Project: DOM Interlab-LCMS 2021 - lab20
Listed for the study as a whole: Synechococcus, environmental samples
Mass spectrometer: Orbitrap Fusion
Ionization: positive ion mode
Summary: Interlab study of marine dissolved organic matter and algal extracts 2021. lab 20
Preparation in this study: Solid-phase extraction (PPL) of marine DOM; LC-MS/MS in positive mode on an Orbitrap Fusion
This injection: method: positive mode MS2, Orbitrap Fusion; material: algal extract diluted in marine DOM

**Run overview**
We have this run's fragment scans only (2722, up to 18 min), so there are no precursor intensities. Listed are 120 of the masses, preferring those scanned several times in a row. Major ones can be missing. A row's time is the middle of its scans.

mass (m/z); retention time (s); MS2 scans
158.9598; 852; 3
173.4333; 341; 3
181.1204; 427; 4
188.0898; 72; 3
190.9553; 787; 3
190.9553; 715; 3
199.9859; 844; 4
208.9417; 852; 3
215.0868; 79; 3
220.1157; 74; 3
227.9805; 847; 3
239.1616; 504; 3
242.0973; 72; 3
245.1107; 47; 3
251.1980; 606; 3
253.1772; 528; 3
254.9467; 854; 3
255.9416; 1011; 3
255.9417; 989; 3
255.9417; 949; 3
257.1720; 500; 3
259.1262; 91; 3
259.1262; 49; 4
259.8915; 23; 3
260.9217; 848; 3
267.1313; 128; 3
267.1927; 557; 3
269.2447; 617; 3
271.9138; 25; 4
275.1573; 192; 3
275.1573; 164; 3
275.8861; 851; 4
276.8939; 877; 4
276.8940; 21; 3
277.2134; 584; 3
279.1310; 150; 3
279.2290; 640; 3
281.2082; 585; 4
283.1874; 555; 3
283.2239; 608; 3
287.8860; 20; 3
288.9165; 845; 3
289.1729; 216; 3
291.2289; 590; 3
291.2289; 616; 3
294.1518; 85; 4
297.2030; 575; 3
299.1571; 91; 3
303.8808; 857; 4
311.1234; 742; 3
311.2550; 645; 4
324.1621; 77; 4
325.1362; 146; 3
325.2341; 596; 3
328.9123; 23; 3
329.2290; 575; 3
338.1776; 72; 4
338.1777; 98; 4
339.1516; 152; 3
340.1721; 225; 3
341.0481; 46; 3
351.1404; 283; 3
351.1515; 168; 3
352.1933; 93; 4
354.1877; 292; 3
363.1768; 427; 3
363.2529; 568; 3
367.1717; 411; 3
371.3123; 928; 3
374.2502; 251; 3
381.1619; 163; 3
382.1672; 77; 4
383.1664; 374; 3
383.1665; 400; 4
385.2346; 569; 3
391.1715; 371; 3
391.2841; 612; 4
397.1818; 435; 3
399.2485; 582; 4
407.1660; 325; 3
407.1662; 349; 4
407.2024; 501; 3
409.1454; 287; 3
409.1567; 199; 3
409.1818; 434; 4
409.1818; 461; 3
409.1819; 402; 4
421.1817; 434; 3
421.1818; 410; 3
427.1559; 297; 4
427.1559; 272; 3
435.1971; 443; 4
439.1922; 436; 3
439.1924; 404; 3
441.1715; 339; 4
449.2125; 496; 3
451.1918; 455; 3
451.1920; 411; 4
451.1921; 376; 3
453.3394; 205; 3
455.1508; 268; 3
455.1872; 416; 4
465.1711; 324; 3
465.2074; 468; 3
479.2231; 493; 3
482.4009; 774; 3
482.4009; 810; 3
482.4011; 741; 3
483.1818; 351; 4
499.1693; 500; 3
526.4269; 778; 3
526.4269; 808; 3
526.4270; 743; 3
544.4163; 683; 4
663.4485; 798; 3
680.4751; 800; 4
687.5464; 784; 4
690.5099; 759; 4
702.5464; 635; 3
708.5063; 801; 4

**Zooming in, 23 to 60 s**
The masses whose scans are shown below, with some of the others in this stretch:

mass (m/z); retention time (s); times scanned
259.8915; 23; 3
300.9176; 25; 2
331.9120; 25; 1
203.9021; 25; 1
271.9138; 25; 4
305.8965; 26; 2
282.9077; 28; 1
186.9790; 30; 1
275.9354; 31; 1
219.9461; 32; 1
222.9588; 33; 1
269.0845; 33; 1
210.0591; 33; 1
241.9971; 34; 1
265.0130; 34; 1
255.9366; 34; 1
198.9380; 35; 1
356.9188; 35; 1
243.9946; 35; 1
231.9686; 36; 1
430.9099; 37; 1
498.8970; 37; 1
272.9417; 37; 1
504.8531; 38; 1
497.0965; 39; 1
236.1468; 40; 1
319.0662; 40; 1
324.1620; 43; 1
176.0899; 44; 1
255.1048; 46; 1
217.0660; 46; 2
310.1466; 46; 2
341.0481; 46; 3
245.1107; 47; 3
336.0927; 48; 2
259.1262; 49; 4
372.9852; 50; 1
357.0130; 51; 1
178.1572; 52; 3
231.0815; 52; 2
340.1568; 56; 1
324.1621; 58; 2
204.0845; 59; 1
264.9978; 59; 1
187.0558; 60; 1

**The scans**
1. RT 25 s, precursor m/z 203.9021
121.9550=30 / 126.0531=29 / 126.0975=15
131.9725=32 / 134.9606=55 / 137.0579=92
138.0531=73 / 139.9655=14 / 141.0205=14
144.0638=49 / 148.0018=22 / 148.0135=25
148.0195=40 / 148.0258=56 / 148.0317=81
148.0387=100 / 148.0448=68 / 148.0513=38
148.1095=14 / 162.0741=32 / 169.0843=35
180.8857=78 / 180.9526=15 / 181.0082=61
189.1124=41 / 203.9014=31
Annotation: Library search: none. Formula: undetermined.

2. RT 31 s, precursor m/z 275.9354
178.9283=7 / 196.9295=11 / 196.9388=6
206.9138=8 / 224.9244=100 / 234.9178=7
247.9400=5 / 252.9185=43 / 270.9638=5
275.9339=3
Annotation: Reads as inorganic or metal-containing ion. (p = 0.65)

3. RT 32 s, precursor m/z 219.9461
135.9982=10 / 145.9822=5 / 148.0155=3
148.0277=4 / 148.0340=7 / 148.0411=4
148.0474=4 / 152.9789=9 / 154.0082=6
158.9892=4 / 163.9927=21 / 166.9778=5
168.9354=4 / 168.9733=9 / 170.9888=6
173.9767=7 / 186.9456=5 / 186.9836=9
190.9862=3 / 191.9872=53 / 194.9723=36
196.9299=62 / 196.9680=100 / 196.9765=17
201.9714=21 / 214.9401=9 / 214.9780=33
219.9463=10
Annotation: Reads as inorganic or metal-containing ion. (p = 0.65)

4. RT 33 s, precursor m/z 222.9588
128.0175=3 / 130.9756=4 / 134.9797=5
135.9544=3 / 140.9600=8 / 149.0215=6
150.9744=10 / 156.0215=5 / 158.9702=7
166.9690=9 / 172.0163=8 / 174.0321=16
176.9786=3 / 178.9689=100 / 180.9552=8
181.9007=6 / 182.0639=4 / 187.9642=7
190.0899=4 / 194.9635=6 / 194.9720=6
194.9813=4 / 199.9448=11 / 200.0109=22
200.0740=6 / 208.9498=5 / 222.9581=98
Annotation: Reads as inorganic or metal-containing ion. (p = 0.65)

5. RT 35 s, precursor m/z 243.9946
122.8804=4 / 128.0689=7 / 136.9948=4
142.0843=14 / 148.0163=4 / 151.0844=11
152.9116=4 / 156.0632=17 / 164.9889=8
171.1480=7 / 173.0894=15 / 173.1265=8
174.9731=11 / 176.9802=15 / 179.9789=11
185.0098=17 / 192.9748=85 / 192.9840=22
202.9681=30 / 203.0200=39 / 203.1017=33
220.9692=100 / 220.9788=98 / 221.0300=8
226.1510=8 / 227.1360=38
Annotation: Reads as inorganic or metal-containing ion. (p = 0.80)

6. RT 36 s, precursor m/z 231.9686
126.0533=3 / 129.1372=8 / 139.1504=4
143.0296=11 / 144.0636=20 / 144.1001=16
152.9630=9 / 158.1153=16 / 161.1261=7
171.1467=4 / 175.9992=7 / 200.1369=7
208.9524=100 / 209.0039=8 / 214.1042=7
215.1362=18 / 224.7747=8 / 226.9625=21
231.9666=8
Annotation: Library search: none. Formula: undetermined.

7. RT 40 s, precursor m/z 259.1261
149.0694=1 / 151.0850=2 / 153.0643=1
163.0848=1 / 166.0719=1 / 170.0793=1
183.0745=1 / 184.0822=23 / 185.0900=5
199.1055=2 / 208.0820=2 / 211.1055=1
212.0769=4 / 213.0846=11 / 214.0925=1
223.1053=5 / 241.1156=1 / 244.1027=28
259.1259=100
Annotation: Likely formula C11H18N2O5 ([M+H]+, ion C11H19N2O5+). (p = 1.00).
Ranked candidates for C11H18N2O5 [M+H]+:
  aplysiapalythine C, CN=C1CC(O)(CO)CC(NCC(=O)O)=C1OC 29%
  COC1=C(NC=C(O)CO)CC(O)(CO)CC1=N (in silico) 6%
  none of these 65%
Fragment ions:
  151.0850 = C8H11N2O+
  163.0848 = C9H11N2O+
  170.0793 = C8H12NO3+
  183.0745 = C8H11N2O3+
  184.0822 = C8H12N2O3+•
  185.0900 = C8H13N2O3+
  199.1055 = C9H15N2O3+
  211.1055 = C10H15N2O3+
  212.0769 = C9H12N2O4+•
  213.0846 = C9H13N2O4+
  223.1053 = C11H15N2O3+
  241.1156 = C11H17N2O4+
  244.1027 = C10H16N2O5+•
  259.1259 = C11H19N2O5+ (precursor)

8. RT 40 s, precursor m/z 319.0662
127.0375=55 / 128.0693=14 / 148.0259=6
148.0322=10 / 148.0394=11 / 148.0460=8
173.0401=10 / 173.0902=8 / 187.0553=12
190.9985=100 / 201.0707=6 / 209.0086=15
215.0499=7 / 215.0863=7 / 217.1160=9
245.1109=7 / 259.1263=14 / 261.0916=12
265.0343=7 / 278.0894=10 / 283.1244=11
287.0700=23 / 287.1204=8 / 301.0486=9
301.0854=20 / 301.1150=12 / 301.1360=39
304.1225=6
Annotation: Tentatively O=S(=O)(O)CC1OC(OCC(O)CO)C(O)C(O)C1O or a related isomer (C9H18O10S, [M+H]+).

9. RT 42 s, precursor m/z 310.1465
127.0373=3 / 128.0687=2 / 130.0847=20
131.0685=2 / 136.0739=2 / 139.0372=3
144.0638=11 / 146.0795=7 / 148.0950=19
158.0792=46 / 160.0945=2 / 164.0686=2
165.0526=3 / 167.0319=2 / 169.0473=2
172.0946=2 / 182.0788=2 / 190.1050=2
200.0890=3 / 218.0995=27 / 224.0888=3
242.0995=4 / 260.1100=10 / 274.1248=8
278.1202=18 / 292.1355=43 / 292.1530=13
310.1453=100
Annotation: The ion is C12H24NO8+. (p = 1.00).
Fragment ions:
  127.0373 = C6H7O3+
  128.0687 = C6H10NO2+
  130.0847 = C6H12NO2+
  131.0685 = C6H11O3+
  136.0739 = C8H10NO+
  139.0372 = C7H7O3+
  144.0638 = C6H10NO3+
  146.0795 = C6H12NO3+
  148.0950 = C6H14NO3+
  158.0792 = C7H12NO3+
  160.0945 = C7H14NO3+
  164.0686 = C9H10NO2+
  165.0526 = C9H9O3+
  167.0319 = C8H7O4+
  169.0473 = C8H9O4+
  172.0946 = C8H14NO3+
  182.0788 = C9H12NO3+
  190.1050 = C8H16NO4+
  200.0890 = C9H14NO4+
  218.0995 = C9H16NO5+
  224.0888 = C11H14NO4+
  242.0995 = C11H16NO5+
  260.1100 = C11H18NO6+
  274.1248 = C12H20NO6+
  278.1202 = C11H20NO7+
  292.1355 = C12H22NO7+
  310.1453 = C12H24NO8+ (precursor)

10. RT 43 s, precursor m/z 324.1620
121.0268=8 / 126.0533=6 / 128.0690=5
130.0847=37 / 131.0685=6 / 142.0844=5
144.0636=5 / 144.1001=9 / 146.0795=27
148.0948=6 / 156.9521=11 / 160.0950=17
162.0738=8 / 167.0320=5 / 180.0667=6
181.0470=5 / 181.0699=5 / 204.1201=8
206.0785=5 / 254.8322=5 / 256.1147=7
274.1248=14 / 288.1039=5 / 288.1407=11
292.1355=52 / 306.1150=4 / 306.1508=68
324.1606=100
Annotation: The ion is C13H26NO8+. (p = 1.00).
Fragment ions:
  121.0268 = C7H5O2+
  126.0533 = C6H8NO2+
  128.0690 = C6H10NO2+
  130.0847 = C6H12NO2+
  131.0685 = C6H11O3+
  142.0844 = C7H12NO2+
  144.0636 = C6H10NO3+
  144.1001 = C7H14NO2+
  146.0795 = C6H12NO3+
  148.0948 = C6H14NO3+
  160.0950 = C7H14NO3+
  162.0738 = C6H12NO4+
  167.0320 = C8H7O4+
  204.1201 = C9H18NO4+
  206.0785 = C11H12NO3+
  256.1147 = C12H18NO5+
  274.1248 = C12H20NO6+
  288.1407 = C13H22NO6+
  292.1355 = C12H22NO7+
  306.1508 = C13H24NO7+
  324.1606 = C13H26NO8+ (precursor)

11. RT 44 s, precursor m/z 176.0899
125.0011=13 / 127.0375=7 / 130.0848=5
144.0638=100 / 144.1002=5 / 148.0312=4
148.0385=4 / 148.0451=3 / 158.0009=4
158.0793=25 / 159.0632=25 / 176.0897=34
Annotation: Likely formula C7H13NO4 ([M+H]+, ion C7H14NO4+). (p = 0.76).
Ranked candidates for C7H13NO4 [M+H]+:
  dimethyl 2-aminopentanedioate, COC(=O)CCC(N)C(=O)OC 11%
  none of these 89%
Fragment ions:
  127.0375 = C6H7O3+
  130.0848 = C6H12NO2+
  144.0638 = C6H10NO3+
  158.0793 = C7H12NO3+
  159.0632 = C7H11O4+
  176.0897 = C7H14NO4+ (precursor)

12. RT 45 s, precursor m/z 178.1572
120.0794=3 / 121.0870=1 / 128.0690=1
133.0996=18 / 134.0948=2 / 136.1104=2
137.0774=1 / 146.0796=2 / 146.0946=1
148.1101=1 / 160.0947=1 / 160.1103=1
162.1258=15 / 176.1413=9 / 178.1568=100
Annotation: Likely formula C12H19N ([M+H]+, ion C12H20N+). (p = 0.98).
Ranked candidates for C12H19N [M+H]+:
  2,6-Diisopropylaniline, CC(C)c1cccc(C(C)C)c1N 31%
  none of these 69%
Fragment ions:
  120.0794 = C8H10N+
  133.0996 = C10H13+
  134.0948 = C9H12N+
  136.1104 = C9H14N+
  148.1101 = C10H14N+
  162.1258 = C11H16N+
  178.1568 = C12H20N+ (precursor)

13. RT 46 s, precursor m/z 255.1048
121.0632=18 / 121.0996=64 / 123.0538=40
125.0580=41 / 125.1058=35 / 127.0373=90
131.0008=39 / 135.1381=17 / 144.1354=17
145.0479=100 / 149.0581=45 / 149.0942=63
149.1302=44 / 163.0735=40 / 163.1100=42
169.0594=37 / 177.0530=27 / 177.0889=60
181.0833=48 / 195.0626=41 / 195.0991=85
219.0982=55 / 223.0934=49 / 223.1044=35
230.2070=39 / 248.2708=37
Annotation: Likely formula C9H18O8 ([M+H]+, ion C9H19O8+).

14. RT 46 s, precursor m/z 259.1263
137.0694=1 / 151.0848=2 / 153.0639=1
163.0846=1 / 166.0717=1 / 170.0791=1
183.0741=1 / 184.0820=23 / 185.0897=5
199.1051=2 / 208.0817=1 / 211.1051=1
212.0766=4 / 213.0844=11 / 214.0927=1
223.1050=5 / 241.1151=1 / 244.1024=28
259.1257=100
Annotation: Likely formula C11H18N2O5 ([M+H]+, ion C11H19N2O5+). (p = 1.00).
Ranked candidates for C11H18N2O5 [M+H]+:
  aplysiapalythine C, CN=C1CC(O)(CO)CC(NCC(=O)O)=C1OC 29%
  COC1=C(NC=C(O)CO)CC(O)(CO)CC1=N (in silico) 6%
  none of these 65%
Fragment ions:
  151.0848 = C8H11N2O+
  163.0846 = C9H11N2O+
  170.0791 = C8H12NO3+
  183.0741 = C8H11N2O3+
  184.0820 = C8H12N2O3+•
  185.0897 = C8H13N2O3+
  199.1051 = C9H15N2O3+
  211.1051 = C10H15N2O3+
  212.0766 = C9H12N2O4+•
  213.0844 = C9H13N2O4+
  223.1050 = C11H15N2O3+
  241.1151 = C11H17N2O4+
  244.1024 = C10H16N2O5+•
  259.1257 = C11H19N2O5+ (precursor)

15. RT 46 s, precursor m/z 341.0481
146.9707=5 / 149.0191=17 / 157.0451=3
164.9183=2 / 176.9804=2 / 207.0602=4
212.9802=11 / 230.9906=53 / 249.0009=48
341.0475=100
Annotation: Tentatively O=S(=O)(O)CC1OC(OCC(O)CO)C(O)C(O)C1O or a related isomer (C9H18O10S, [M+Na]+). (p = 0.51).
Ranked candidates for C9H18O10S [M+Na]+:
  O=S(=O)(O)CC1OC(OCC(O)CO)C(O)C(O)C1O 42%
  O=S(=O)(O)CC1OC(OC(CO)CO)C(O)C(O)C1O 31%
  none of these 27%
Fragment ions:
  146.9707 = C2H4NaO4S+
  157.0451 = C5H10NaO4+
  249.0009 = C6H10NaO7S+
  341.0475 = C9H18NaO10S+ (precursor)

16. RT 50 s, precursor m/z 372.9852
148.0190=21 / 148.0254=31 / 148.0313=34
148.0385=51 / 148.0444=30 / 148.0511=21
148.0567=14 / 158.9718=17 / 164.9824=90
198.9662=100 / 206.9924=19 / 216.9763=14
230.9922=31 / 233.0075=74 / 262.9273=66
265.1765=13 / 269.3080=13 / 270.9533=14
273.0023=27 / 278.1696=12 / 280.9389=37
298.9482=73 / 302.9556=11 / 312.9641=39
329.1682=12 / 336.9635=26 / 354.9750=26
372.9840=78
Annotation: Reads as inorganic or metal-containing ion. (p = 0.80)

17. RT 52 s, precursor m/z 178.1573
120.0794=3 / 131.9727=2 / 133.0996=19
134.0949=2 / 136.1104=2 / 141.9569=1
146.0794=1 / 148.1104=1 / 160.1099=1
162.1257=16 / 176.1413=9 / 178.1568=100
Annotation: Likely formula C12H19N ([M+H]+, ion C12H20N+). (p = 0.98).
Ranked candidates for C12H19N [M+H]+:
  2,6-Diisopropylaniline, CC(C)c1cccc(C(C)C)c1N 31%
  none of these 69%
Fragment ions:
  120.0794 = C8H10N+
  133.0996 = C10H13+
  134.0949 = C9H12N+
  136.1104 = C9H14N+
  148.1104 = C10H14N+
  162.1257 = C11H16N+
  178.1568 = C12H20N+ (precursor)

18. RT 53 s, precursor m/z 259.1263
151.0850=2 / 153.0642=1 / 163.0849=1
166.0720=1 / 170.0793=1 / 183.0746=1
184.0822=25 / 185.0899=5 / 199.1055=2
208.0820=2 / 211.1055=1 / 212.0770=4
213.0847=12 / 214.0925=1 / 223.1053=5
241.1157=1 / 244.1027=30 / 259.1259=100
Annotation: The ion is C11H19N2O5+. (p = 1.00).
Fragment ions:
  151.0850 = C8H11N2O+
  163.0849 = C9H11N2O+
  170.0793 = C8H12NO3+
  183.0746 = C8H11N2O3+
  184.0822 = C8H12N2O3+•
  185.0899 = C8H13N2O3+
  199.1055 = C9H15N2O3+
  211.1055 = C10H15N2O3+
  212.0770 = C9H12N2O4+•
  213.0847 = C9H13N2O4+
  223.1053 = C11H15N2O3+
  241.1157 = C11H17N2O4+
  244.1027 = C10H16N2O5+•
  259.1259 = C11H19N2O5+ (precursor)

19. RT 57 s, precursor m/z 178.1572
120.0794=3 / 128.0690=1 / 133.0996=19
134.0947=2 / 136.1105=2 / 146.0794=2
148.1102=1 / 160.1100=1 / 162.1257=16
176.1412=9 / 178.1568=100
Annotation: Likely formula C12H19N ([M+H]+, ion C12H20N+). (p = 0.98). Class: Benzene and substituted derivatives.
Ranked candidates for C12H19N [M+H]+:
  2,6-Diisopropylaniline, CC(C)c1cccc(C(C)C)c1N 31%
  none of these 69%
Fragment ions:
  120.0794 = C8H10N+
  133.0996 = C10H13+
  134.0947 = C9H12N+
  136.1105 = C9H14N+
  148.1102 = C10H14N+
  162.1257 = C11H16N+
  178.1568 = C12H20N+ (precursor)

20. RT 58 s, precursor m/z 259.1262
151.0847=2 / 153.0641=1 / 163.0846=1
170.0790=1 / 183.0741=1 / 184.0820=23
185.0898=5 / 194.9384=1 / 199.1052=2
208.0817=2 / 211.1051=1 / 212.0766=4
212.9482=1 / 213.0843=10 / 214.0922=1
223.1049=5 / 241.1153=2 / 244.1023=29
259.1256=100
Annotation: Likely formula C11H18N2O5 ([M+H]+, ion C11H19N2O5+). (p = 1.00).
Ranked candidates for C11H18N2O5 [M+H]+:
  aplysiapalythine C, CN=C1CC(O)(CO)CC(NCC(=O)O)=C1OC 29%
  COC1=C(NC=C(O)CO)CC(O)(CO)CC1=N (in silico) 6%
  none of these 65%
Fragment ions:
  151.0847 = C8H11N2O+
  170.0790 = C8H12NO3+
  183.0741 = C8H11N2O3+
  184.0820 = C8H12N2O3+•
  185.0898 = C8H13N2O3+
  199.1052 = C9H15N2O3+
  211.1051 = C10H15N2O3+
  212.0766 = C9H12N2O4+•
  213.0843 = C9H13N2O4+
  223.1049 = C11H15N2O3+
  241.1153 = C11H17N2O4+
  244.1023 = C10H16N2O5+•
  259.1256 = C11H19N2O5+ (precursor)

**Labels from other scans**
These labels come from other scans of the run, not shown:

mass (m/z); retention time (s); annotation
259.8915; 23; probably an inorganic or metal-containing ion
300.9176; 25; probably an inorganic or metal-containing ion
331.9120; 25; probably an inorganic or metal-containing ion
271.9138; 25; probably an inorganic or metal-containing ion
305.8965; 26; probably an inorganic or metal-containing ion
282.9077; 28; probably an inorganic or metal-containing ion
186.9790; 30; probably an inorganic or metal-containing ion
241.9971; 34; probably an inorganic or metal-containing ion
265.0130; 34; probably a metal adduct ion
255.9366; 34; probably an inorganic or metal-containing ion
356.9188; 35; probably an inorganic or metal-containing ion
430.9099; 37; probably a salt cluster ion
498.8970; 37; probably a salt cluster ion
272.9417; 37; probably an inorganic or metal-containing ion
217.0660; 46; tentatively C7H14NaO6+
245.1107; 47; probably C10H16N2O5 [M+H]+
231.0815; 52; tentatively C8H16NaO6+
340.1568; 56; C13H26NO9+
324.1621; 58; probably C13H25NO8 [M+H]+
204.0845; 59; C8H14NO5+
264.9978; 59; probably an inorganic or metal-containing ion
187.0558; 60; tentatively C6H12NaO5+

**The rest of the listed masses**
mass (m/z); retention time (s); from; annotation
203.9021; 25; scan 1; unlabelled
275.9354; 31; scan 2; probably an inorganic or metal-containing ion
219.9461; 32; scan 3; probably an inorganic or metal-containing ion
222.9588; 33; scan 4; probably an inorganic or metal-containing ion
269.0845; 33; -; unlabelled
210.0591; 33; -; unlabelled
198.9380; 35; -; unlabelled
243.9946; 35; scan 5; probably an inorganic or metal-containing ion
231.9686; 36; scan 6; unlabelled
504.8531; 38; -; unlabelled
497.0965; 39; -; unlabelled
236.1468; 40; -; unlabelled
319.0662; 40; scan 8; tentatively O=S(=O)(O)CC1OC(OCC(O)CO)C(O)C(O)C1O or an isomer, C9H18O10S [M+H]+
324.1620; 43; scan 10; C13H26NO8+
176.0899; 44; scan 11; probably C7H13NO4 [M+H]+
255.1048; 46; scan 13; probably C9H18O8 [M+H]+
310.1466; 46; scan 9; C12H24NO8+
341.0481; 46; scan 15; tentatively O=S(=O)(O)CC1OC(OCC(O)CO)C(O)C(O)C1O or an isomer, C9H18O10S [M+Na]+
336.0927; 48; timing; probably [M+NH4]+ of the molecule that gives 341.0481 (tentatively O=S(=O)(O)CC1OC(OCC(O)CO)C(O)C(O)C1O or an isomer)
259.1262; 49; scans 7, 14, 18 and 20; probably C11H18N2O5 [M+H]+
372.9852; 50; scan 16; probably an inorganic or metal-containing ion
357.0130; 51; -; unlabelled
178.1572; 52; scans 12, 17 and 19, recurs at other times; probably C12H19N [M+H]+ (perhaps background, or a peak's tail)

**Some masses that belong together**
- At 46 s, 2 masses probably come from one molecule, tentatively O=S(=O)(O)CC1OC(OCC(O)CO)C(O)C(O)C1O or an isomer (C9H18O10S): 341.0481 [M+Na]+ and 336.0927 [M+NH4]+.